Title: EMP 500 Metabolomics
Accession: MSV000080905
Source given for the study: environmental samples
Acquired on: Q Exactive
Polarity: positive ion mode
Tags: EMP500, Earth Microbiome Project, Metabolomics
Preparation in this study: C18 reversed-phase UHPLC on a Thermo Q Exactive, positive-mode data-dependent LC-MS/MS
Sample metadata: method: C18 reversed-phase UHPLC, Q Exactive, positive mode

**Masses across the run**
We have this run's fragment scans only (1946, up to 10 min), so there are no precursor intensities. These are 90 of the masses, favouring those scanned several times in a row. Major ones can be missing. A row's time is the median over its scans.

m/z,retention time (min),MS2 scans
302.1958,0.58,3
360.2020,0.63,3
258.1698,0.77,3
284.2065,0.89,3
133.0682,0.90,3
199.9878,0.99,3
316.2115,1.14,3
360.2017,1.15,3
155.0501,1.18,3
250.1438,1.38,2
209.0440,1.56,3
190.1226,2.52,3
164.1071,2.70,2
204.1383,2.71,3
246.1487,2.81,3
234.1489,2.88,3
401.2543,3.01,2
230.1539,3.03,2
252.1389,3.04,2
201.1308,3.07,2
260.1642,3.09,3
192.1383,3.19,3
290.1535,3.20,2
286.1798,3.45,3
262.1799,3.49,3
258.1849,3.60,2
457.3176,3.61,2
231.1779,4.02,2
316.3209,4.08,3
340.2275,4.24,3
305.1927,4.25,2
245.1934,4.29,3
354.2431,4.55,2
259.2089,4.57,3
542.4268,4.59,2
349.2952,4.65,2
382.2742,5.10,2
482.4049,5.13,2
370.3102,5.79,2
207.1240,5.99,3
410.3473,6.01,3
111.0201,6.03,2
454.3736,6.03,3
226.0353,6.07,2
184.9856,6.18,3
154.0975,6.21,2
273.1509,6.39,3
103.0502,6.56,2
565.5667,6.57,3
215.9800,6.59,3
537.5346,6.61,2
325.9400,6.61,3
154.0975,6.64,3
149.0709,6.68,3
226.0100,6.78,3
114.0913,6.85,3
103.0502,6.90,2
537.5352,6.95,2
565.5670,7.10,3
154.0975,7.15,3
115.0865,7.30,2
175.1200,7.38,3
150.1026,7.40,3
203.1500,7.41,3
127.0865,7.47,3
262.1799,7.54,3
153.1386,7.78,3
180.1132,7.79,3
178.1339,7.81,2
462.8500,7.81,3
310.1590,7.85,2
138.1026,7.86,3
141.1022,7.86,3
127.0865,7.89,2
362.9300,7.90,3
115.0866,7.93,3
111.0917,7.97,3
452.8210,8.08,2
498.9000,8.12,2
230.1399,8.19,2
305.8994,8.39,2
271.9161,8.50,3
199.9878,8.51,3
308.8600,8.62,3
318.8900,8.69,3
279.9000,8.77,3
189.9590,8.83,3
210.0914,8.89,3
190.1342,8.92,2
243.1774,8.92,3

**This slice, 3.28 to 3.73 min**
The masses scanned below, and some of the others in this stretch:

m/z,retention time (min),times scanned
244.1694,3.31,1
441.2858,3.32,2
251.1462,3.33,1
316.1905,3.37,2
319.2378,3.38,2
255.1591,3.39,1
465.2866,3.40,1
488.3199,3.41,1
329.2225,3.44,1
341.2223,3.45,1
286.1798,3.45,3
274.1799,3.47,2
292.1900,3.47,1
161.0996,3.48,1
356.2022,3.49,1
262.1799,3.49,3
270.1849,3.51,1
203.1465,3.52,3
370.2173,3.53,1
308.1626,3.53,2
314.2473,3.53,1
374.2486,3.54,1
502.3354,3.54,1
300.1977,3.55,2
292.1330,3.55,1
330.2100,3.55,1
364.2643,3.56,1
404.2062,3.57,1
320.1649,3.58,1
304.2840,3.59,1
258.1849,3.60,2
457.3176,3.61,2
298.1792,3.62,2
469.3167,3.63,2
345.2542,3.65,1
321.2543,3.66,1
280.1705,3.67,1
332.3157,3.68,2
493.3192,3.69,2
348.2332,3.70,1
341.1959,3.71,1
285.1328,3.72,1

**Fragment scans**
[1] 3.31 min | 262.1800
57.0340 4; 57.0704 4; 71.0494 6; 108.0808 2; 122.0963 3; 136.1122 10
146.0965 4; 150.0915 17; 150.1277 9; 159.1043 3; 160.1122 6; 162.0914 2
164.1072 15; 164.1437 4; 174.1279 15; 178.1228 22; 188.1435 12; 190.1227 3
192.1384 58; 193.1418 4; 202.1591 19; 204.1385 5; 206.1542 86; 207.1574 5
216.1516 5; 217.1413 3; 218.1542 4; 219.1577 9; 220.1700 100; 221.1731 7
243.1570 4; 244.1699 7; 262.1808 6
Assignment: Composition C16H24NO2+; not identified further.
Peaks: 262.1808 C16H24NO2+ precursor | 244.1699 C16H22NO+ (H2O lost) | 220.1700 C14H22NO+ (C2H2O lost) | 218.1542 C14H20NO+ (C2H4O lost) | 206.1542 C13H20NO+ (C3H4O lost) | 204.1385 C13H18NO+ (C3H6O lost) | 202.1591 C14H20N+ (C2H4O2 lost) | 192.1384 C12H18NO+ (C4H6O lost) | 188.1435 C13H18N+ (C3H6O2 lost) | 178.1228 C11H16NO+ (C5H8O lost) | 174.1279 C12H16N+ (C4H8O2 lost) | 164.1072 C10H14NO+ (C6H10O lost) | 160.1122 C11H14N+ (C5H10O2 lost) | 150.1277 C10H16N+ (C6H8O2 lost) | 150.0915 C9H12NO+ (C7H12O lost) | 146.0965 C10H12N+ (C6H12O2 lost) | 136.1122 C9H14N+ (C7H10O2 lost) | 71.0494 C4H7O+ (C12H17NO lost)

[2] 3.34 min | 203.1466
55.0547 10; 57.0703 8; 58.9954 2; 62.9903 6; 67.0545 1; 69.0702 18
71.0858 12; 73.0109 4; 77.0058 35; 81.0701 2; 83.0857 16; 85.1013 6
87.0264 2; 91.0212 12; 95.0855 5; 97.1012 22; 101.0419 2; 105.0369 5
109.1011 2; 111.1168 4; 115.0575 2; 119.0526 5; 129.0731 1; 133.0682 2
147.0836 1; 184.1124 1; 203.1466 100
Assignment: C11H23OS+; most likely C11H22OS as [M+H]+. No structure assigned.
Peaks: 203.1466 C11H23OS+ precursor | 133.0682 C6H13OS+ (C5H10 lost) | 119.0526 C5H11OS+ (C6H12 lost) | 115.0575 C6H11S+ (C5H12O lost) | 111.1168 C8H15+ (C3H8OS lost) | 109.1011 C8H13+ | 105.0369 C4H9OS+ (C7H14 lost) | 101.0419 C5H9S+ (C6H14O lost) | 97.1012 C7H13+ (C4H10OS lost) | 95.0855 C7H11+ | 91.0212 C3H7OS+ (C8H16 lost) | 87.0264 C4H7S+ (C7H16O lost) | 85.1013 C6H13+ (C5H10OS lost) | 83.0857 C6H11+ (C5H12OS lost) | 81.0701 C6H9+ | 77.0058 C2H5OS+ (C9H18 lost) | 73.0109 C3H5S+ (C8H18O lost) | 71.0858 C5H11+ (C6H12OS lost) | 69.0702 C5H9+ (C6H14OS lost) | 62.9903 CH3OS+ (C10H20 lost) | 58.9954 C2H3S+ (C9H20O lost) | 57.0703 C4H9+ (C7H14OS lost) | 55.0547 C4H7+ (C7H16OS lost)

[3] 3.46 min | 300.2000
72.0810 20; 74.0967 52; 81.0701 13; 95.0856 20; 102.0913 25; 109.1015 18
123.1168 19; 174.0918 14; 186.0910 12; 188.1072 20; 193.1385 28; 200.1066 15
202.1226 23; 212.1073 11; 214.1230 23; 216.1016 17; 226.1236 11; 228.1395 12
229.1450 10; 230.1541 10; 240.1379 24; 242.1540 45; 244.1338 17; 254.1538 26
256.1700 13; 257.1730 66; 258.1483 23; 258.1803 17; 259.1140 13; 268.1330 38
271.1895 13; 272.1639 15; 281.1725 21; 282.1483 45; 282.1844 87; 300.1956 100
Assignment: Composition C12H30NO7+; not identified further. A better scan would help confirm this.

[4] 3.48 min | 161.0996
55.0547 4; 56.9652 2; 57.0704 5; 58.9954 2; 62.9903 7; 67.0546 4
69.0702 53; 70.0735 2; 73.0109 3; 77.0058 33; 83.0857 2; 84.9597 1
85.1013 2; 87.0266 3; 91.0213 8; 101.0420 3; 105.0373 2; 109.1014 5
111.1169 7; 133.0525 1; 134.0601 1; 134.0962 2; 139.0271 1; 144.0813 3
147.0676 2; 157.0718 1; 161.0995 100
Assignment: C8H17OS+; most likely C8H16OS as [M+H]+. No structure assigned.
Peaks: 161.0995 C8H17OS+ precursor | 111.1169 C8H15+ (H2OS lost) | 109.1014 C8H13+ | 105.0373 C4H9OS+ (C4H8 lost) | 101.0420 C5H9S+ (C3H8O lost) | 91.0213 C3H7OS+ (C5H10 lost) | 87.0266 C4H7S+ (C4H10O lost) | 85.1013 C6H13+ (C2H4OS lost) | 77.0058 C2H5OS+ (C6H12 lost) | 73.0109 C3H5S+ (C5H12O lost) | 69.0702 C5H9+ (C3H8OS lost) | 67.0546 C5H7+ | 62.9903 CH3OS+ (C7H14 lost) | 57.0704 C4H9+ (C4H8OS lost) | 55.0547 C4H7+ (C4H10OS lost)
Chance of each structure for C8H16OS [M+H]+: 1-sulfinyloctane, CCCCCCCC=S=O 0.22 | 3-butyl-1-oxido-2,3,4,5-tetrahydrothiophen-1-ium, CCCCC1CC[S+]([O-])C1 0.04 | 2,4,6-trimethylthiane 1-oxide, CC1CC(C)S(=O)C(C)C1 0.04 | not listed 0.70

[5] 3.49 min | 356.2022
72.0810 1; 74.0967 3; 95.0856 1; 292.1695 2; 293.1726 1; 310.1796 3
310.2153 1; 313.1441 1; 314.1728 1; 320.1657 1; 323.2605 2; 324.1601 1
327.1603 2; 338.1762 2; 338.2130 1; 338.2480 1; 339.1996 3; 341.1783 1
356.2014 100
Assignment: By mass alone: 95.0856 C7H11+, 74.0967 C4H12N+, 72.0810 C4H10N+. No confident formula. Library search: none.

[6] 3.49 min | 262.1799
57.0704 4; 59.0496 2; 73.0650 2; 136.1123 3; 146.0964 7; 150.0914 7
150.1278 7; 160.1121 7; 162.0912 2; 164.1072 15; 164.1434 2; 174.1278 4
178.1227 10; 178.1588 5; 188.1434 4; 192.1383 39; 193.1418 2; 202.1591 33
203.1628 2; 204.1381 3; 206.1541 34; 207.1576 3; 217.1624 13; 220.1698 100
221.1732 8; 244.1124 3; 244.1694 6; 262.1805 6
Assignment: Composition C16H24NO2+; not identified further.
Peaks: 262.1805 C16H24NO2+ precursor | 244.1694 C16H22NO+ (H2O lost) | 220.1698 C14H22NO+ (C2H2O lost) | 206.1541 C13H20NO+ (C3H4O lost) | 202.1591 C14H20N+ (C2H4O2 lost) | 192.1383 C12H18NO+ (C4H6O lost) | 188.1434 C13H18N+ (C3H6O2 lost) | 178.1588 C12H20N+ (C4H4O2 lost) | 178.1227 C11H16NO+ (C5H8O lost) | 164.1072 C10H14NO+ (C6H10O lost) | 160.1121 C11H14N+ (C5H10O2 lost) | 150.1278 C10H16N+ (C6H8O2 lost) | 150.0914 C9H12NO+ (C7H12O lost) | 146.0964 C10H12N+ (C6H12O2 lost)

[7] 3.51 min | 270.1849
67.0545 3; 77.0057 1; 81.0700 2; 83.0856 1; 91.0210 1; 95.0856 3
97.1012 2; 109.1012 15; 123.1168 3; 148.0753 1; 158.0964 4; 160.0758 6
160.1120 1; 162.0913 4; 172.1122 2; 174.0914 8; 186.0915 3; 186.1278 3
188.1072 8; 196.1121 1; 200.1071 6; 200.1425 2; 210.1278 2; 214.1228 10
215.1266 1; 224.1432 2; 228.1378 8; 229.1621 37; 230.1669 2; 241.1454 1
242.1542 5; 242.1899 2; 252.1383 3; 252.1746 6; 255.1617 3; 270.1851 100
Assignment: Tentative composition C18H24NO+.
Peaks: 270.1851 C18H24NO+ precursor | 252.1746 C18H22N+ (H2O lost) | 242.1899 C17H24N+ (CO lost) | 242.1542 C16H20NO+ (C2H4 lost) | 228.1378 C15H18NO+ (C3H6 lost) | 224.1432 C16H18N+ (C2H6O lost) | 214.1228 C14H16NO+ (C4H8 lost) | 210.1278 C15H16N+ (C3H8O lost) | 200.1425 C14H18N+ (C4H6O lost) | 200.1071 C13H14NO+ (C5H10 lost) | 188.1072 C12H14NO+ (C6H10 lost) | 186.1278 C13H16N+ (C5H8O lost) | 186.0915 C12H12NO+ (C6H12 lost) | 174.0914 C11H12NO+ (C7H12 lost) | 172.1122 C12H14N+ (C6H10O lost) | 162.0913 C10H12NO+ (C8H12 lost) | 160.0758 C10H10NO+ (C8H14 lost) | 158.0964 C11H12N+ (C7H12O lost) | 123.1168 C9H15+ (C9H9NO lost) | 109.1012 C8H13+ (C10H11NO lost) | 97.1012 C7H13+ (C11H11NO lost) | 95.0856 C7H11+ (C11H13NO lost) | 81.0700 C6H9+ (C12H15NO lost) | 67.0545 C5H7+

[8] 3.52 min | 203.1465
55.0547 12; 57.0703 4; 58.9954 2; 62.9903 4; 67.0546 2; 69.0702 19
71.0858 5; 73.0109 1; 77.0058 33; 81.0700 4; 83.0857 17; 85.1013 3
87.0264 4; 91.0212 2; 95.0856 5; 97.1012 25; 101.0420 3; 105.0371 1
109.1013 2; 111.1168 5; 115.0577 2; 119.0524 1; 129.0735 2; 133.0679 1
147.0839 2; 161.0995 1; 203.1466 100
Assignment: C11H23OS+; most likely C11H22OS as [M+H]+. No structure assigned.
Peaks: 203.1466 C11H23OS+ precursor | 147.0839 C7H15OS+ (C4H8 lost) | 129.0735 C7H13S+ (C4H10O lost) | 115.0577 C6H11S+ (C5H12O lost) | 111.1168 C8H15+ (C3H8OS lost) | 109.1013 C8H13+ | 101.0420 C5H9S+ (C6H14O lost) | 97.1012 C7H13+ (C4H10OS lost) | 95.0856 C7H11+ | 91.0212 C3H7OS+ (C8H16 lost) | 87.0264 C4H7S+ (C7H16O lost) | 85.1013 C6H13+ (C5H10OS lost) | 83.0857 C6H11+ (C5H12OS lost) | 81.0700 C6H9+ | 77.0058 C2H5OS+ (C9H18 lost) | 71.0858 C5H11+ (C6H12OS lost) | 69.0702 C5H9+ (C6H14OS lost) | 67.0546 C5H7+ | 62.9903 CH3OS+ (C10H20 lost) | 58.9954 C2H3S+ (C9H20O lost) | 57.0703 C4H9+ (C7H14OS lost) | 55.0547 C4H7+ (C7H16OS lost)

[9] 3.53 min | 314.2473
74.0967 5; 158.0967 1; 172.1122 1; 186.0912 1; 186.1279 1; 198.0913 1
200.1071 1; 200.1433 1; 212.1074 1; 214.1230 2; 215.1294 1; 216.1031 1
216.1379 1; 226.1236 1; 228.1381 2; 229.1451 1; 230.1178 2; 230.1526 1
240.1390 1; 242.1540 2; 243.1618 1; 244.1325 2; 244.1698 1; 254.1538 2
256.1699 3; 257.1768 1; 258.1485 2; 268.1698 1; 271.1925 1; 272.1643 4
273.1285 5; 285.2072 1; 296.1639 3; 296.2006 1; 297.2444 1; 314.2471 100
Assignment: By mass alone: 172.1122 C12H14N+, 158.0967 C11H12N+, 74.0967 C4H12N+. No confident formula. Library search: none.

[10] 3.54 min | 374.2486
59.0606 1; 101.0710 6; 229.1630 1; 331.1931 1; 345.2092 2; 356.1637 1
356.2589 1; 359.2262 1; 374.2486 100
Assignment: By mass alone: 101.0710 C4H9N2O+, 59.0606 C2H7N2+. No confident formula. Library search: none.

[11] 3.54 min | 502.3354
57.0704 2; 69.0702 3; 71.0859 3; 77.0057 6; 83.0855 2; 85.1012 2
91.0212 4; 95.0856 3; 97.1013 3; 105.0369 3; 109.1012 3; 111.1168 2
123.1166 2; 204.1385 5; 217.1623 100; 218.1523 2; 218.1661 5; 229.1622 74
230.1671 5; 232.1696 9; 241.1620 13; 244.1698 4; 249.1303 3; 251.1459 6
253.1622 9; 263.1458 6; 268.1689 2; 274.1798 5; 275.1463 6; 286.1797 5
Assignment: Candidate ion formulas, none certain: C30H48NO3S+, score 0.31. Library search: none.

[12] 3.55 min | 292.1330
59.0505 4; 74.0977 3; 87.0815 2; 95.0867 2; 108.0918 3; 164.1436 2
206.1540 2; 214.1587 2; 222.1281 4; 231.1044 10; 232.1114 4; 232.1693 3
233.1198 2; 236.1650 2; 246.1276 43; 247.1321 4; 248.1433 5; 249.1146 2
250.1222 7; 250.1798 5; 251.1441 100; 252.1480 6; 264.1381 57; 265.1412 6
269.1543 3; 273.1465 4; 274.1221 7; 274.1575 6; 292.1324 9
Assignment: Likely metal adduct ion.

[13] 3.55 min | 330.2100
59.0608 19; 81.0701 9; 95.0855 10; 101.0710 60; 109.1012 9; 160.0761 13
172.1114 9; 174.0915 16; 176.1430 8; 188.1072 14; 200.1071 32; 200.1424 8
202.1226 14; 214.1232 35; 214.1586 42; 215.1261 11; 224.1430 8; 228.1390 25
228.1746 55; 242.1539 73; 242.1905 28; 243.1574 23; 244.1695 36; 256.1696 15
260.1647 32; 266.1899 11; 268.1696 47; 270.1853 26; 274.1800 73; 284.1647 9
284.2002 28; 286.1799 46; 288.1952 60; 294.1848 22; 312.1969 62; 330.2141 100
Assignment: By mass alone: 109.1012 C8H13+, 101.0710 C4H9N2O+, 95.0855 C7H11+, 81.0701 C6H9+, 59.0608 C2H7N2+. No confident formula. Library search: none.

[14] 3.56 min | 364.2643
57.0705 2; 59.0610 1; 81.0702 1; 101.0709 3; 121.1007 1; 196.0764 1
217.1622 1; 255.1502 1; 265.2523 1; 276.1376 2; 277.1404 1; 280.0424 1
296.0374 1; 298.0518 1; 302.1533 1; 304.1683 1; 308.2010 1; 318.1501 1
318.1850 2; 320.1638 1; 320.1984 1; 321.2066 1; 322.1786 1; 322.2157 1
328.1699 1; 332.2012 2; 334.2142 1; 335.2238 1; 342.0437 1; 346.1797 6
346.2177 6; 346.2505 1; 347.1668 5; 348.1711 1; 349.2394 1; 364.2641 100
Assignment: Tentative composition C25H34NO+. A better scan would help confirm this.

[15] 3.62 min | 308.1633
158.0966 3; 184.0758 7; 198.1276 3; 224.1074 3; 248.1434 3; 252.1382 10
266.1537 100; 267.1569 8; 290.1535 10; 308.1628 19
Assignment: Tentative composition C18H23NNaO2+. Another ion of the same compound would help confirm this.
Peaks: 308.1628 C18H23NNaO2+ precursor | 266.1537 C18H20NO+ | 252.1382 C17H18NO+ | 184.0758 C12H10NO+ (C6H13NaO lost)

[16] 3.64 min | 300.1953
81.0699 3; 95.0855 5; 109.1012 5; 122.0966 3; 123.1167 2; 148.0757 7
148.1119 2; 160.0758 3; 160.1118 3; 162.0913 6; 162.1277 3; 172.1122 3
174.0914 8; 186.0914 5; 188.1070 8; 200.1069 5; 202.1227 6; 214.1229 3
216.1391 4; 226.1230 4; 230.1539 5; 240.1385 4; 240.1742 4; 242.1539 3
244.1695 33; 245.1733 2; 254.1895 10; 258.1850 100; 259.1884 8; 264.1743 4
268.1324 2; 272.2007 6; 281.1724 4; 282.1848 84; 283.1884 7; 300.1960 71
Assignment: Tentative composition C19H26NO2+.
Peaks: 300.1960 C19H26NO2+ precursor | 282.1848 C19H24NO+ (H2O lost) | 272.2007 C18H26NO+ (CO lost) | 264.1743 C19H22N+ (2 H2O lost) | 258.1850 C17H24NO+ (C2H2O lost) | 254.1895 C18H24N+ (CH2O2 lost) | 244.1695 C16H22NO+ (C3H4O lost) | 240.1742 C17H22N+ (C2H4O2 lost) | 230.1539 C15H20NO+ (C4H6O lost) | 216.1391 C14H18NO+ (C5H8O lost) | 202.1227 C13H16NO+ (C6H10O lost) | 200.1069 C13H14NO+ (C6H12O lost) | 188.1070 C12H14NO+ (C7H12O lost) | 186.0914 C12H12NO+ (C7H14O lost) | 174.0914 C11H12NO+ (C8H14O lost) | 162.0913 C10H12NO+ (C9H14O lost) | 148.0757 C9H10NO+ (C10H16O lost) | 109.1012 C8H13+ (C11H13NO2 lost) | 95.0855 C7H11+

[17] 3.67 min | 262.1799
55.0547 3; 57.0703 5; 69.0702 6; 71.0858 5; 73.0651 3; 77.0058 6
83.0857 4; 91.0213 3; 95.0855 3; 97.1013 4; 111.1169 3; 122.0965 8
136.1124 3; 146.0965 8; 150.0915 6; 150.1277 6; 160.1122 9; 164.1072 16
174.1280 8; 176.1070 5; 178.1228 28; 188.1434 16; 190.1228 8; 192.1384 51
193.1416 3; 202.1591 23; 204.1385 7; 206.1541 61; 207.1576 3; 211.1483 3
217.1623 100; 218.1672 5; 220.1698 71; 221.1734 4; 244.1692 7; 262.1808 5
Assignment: C16H24NO2+; most likely C16H23NO2 as [M+H]+. No structure assigned.
Peaks: 262.1808 C16H24NO2+ precursor | 244.1692 C16H22NO+ (H2O lost) | 220.1698 C14H22NO+ (C2H2O lost) | 206.1541 C13H20NO+ (C3H4O lost) | 204.1385 C13H18NO+ (C3H6O lost) | 202.1591 C14H20N+ (C2H4O2 lost) | 192.1384 C12H18NO+ (C4H6O lost) | 190.1228 C12H16NO+ (C4H8O lost) | 188.1434 C13H18N+ (C3H6O2 lost) | 178.1228 C11H16NO+ (C5H8O lost) | 176.1070 C11H14NO+ (C5H10O lost) | 174.1280 C12H16N+ (C4H8O2 lost) | 164.1072 C10H14NO+ (C6H10O lost) | 160.1122 C11H14N+ (C5H10O2 lost) | 150.1277 C10H16N+ (C6H8O2 lost) | 150.0915 C9H12NO+ (C7H12O lost) | 146.0965 C10H12N+ (C6H12O2 lost) | 122.0965 C8H12N+ (C8H12O2 lost) | 97.1013 C7H13+ (C9H11NO2 lost) | 71.0858 C5H11+ (C11H13NO2 lost) | 69.0702 C5H9+ (C11H15NO2 lost) | 57.0703 C4H9+

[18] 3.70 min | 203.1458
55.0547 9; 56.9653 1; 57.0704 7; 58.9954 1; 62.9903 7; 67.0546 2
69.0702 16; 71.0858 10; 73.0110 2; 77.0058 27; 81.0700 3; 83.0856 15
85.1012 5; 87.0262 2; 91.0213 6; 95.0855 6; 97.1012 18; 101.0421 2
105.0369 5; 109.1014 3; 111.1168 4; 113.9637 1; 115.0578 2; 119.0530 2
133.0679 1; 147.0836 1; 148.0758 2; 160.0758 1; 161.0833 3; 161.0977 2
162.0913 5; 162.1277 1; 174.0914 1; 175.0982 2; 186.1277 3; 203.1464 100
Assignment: C11H23OS+; most likely C11H22OS as [M+H]+. No structure assigned.
Peaks: 203.1464 C11H23OS+ precursor | 147.0836 C7H15OS+ (C4H8 lost) | 133.0679 C6H13OS+ (C5H10 lost) | 119.0530 C5H11OS+ (C6H12 lost) | 115.0578 C6H11S+ (C5H12O lost) | 111.1168 C8H15+ (C3H8OS lost) | 109.1014 C8H13+ | 105.0369 C4H9OS+ (C7H14 lost) | 101.0421 C5H9S+ (C6H14O lost) | 97.1012 C7H13+ (C4H10OS lost) | 95.0855 C7H11+ | 91.0213 C3H7OS+ (C8H16 lost) | 87.0262 C4H7S+ (C7H16O lost) | 85.1012 C6H13+ (C5H10OS lost) | 83.0856 C6H11+ (C5H12OS lost) | 81.0700 C6H9+ | 77.0058 C2H5OS+ (C9H18 lost) | 73.0110 C3H5S+ (C8H18O lost) | 71.0858 C5H11+ (C6H12OS lost) | 69.0702 C5H9+ (C6H14OS lost) | 67.0546 C5H7+ | 62.9903 CH3OS+ (C10H20 lost) | 58.9954 C2H3S+ (C9H20O lost) | 57.0704 C4H9+ (C7H14OS lost) | 55.0547 C4H7+ (C7H16OS lost)

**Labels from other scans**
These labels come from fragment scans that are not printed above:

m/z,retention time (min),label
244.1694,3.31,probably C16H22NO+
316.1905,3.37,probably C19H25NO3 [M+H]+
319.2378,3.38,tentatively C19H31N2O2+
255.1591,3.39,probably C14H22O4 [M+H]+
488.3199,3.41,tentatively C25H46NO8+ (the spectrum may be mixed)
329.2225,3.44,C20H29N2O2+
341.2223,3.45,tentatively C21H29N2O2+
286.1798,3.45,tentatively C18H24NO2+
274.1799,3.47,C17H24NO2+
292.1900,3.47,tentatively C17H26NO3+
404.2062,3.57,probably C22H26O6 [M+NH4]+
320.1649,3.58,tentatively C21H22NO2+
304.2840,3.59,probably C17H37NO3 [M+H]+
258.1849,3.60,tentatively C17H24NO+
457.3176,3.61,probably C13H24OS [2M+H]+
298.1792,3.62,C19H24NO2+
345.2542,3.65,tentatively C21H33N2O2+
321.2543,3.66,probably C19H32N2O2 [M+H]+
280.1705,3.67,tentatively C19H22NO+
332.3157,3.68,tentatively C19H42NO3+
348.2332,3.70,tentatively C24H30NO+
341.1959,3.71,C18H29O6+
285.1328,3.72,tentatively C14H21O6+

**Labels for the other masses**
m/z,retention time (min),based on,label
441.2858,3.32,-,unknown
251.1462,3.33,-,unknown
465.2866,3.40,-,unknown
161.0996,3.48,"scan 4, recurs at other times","probably C8H16OS [M+H]+ (perhaps background, or a peak's tail)"
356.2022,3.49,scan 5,unknown
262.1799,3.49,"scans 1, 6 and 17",probably C16H23NO2 [M+H]+
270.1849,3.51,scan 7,tentatively C18H24NO+
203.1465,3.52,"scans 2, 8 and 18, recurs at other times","probably C11H22OS [M+H]+ (perhaps background, or a peak's tail)"
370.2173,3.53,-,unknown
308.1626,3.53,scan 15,tentatively C18H23NNaO2+
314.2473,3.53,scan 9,unknown
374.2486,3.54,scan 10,unknown
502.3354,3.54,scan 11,unknown
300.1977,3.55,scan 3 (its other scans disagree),probably C12H30NO7+
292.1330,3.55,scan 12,probably a metal adduct ion
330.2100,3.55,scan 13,unknown
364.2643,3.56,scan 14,tentatively C25H34NO+
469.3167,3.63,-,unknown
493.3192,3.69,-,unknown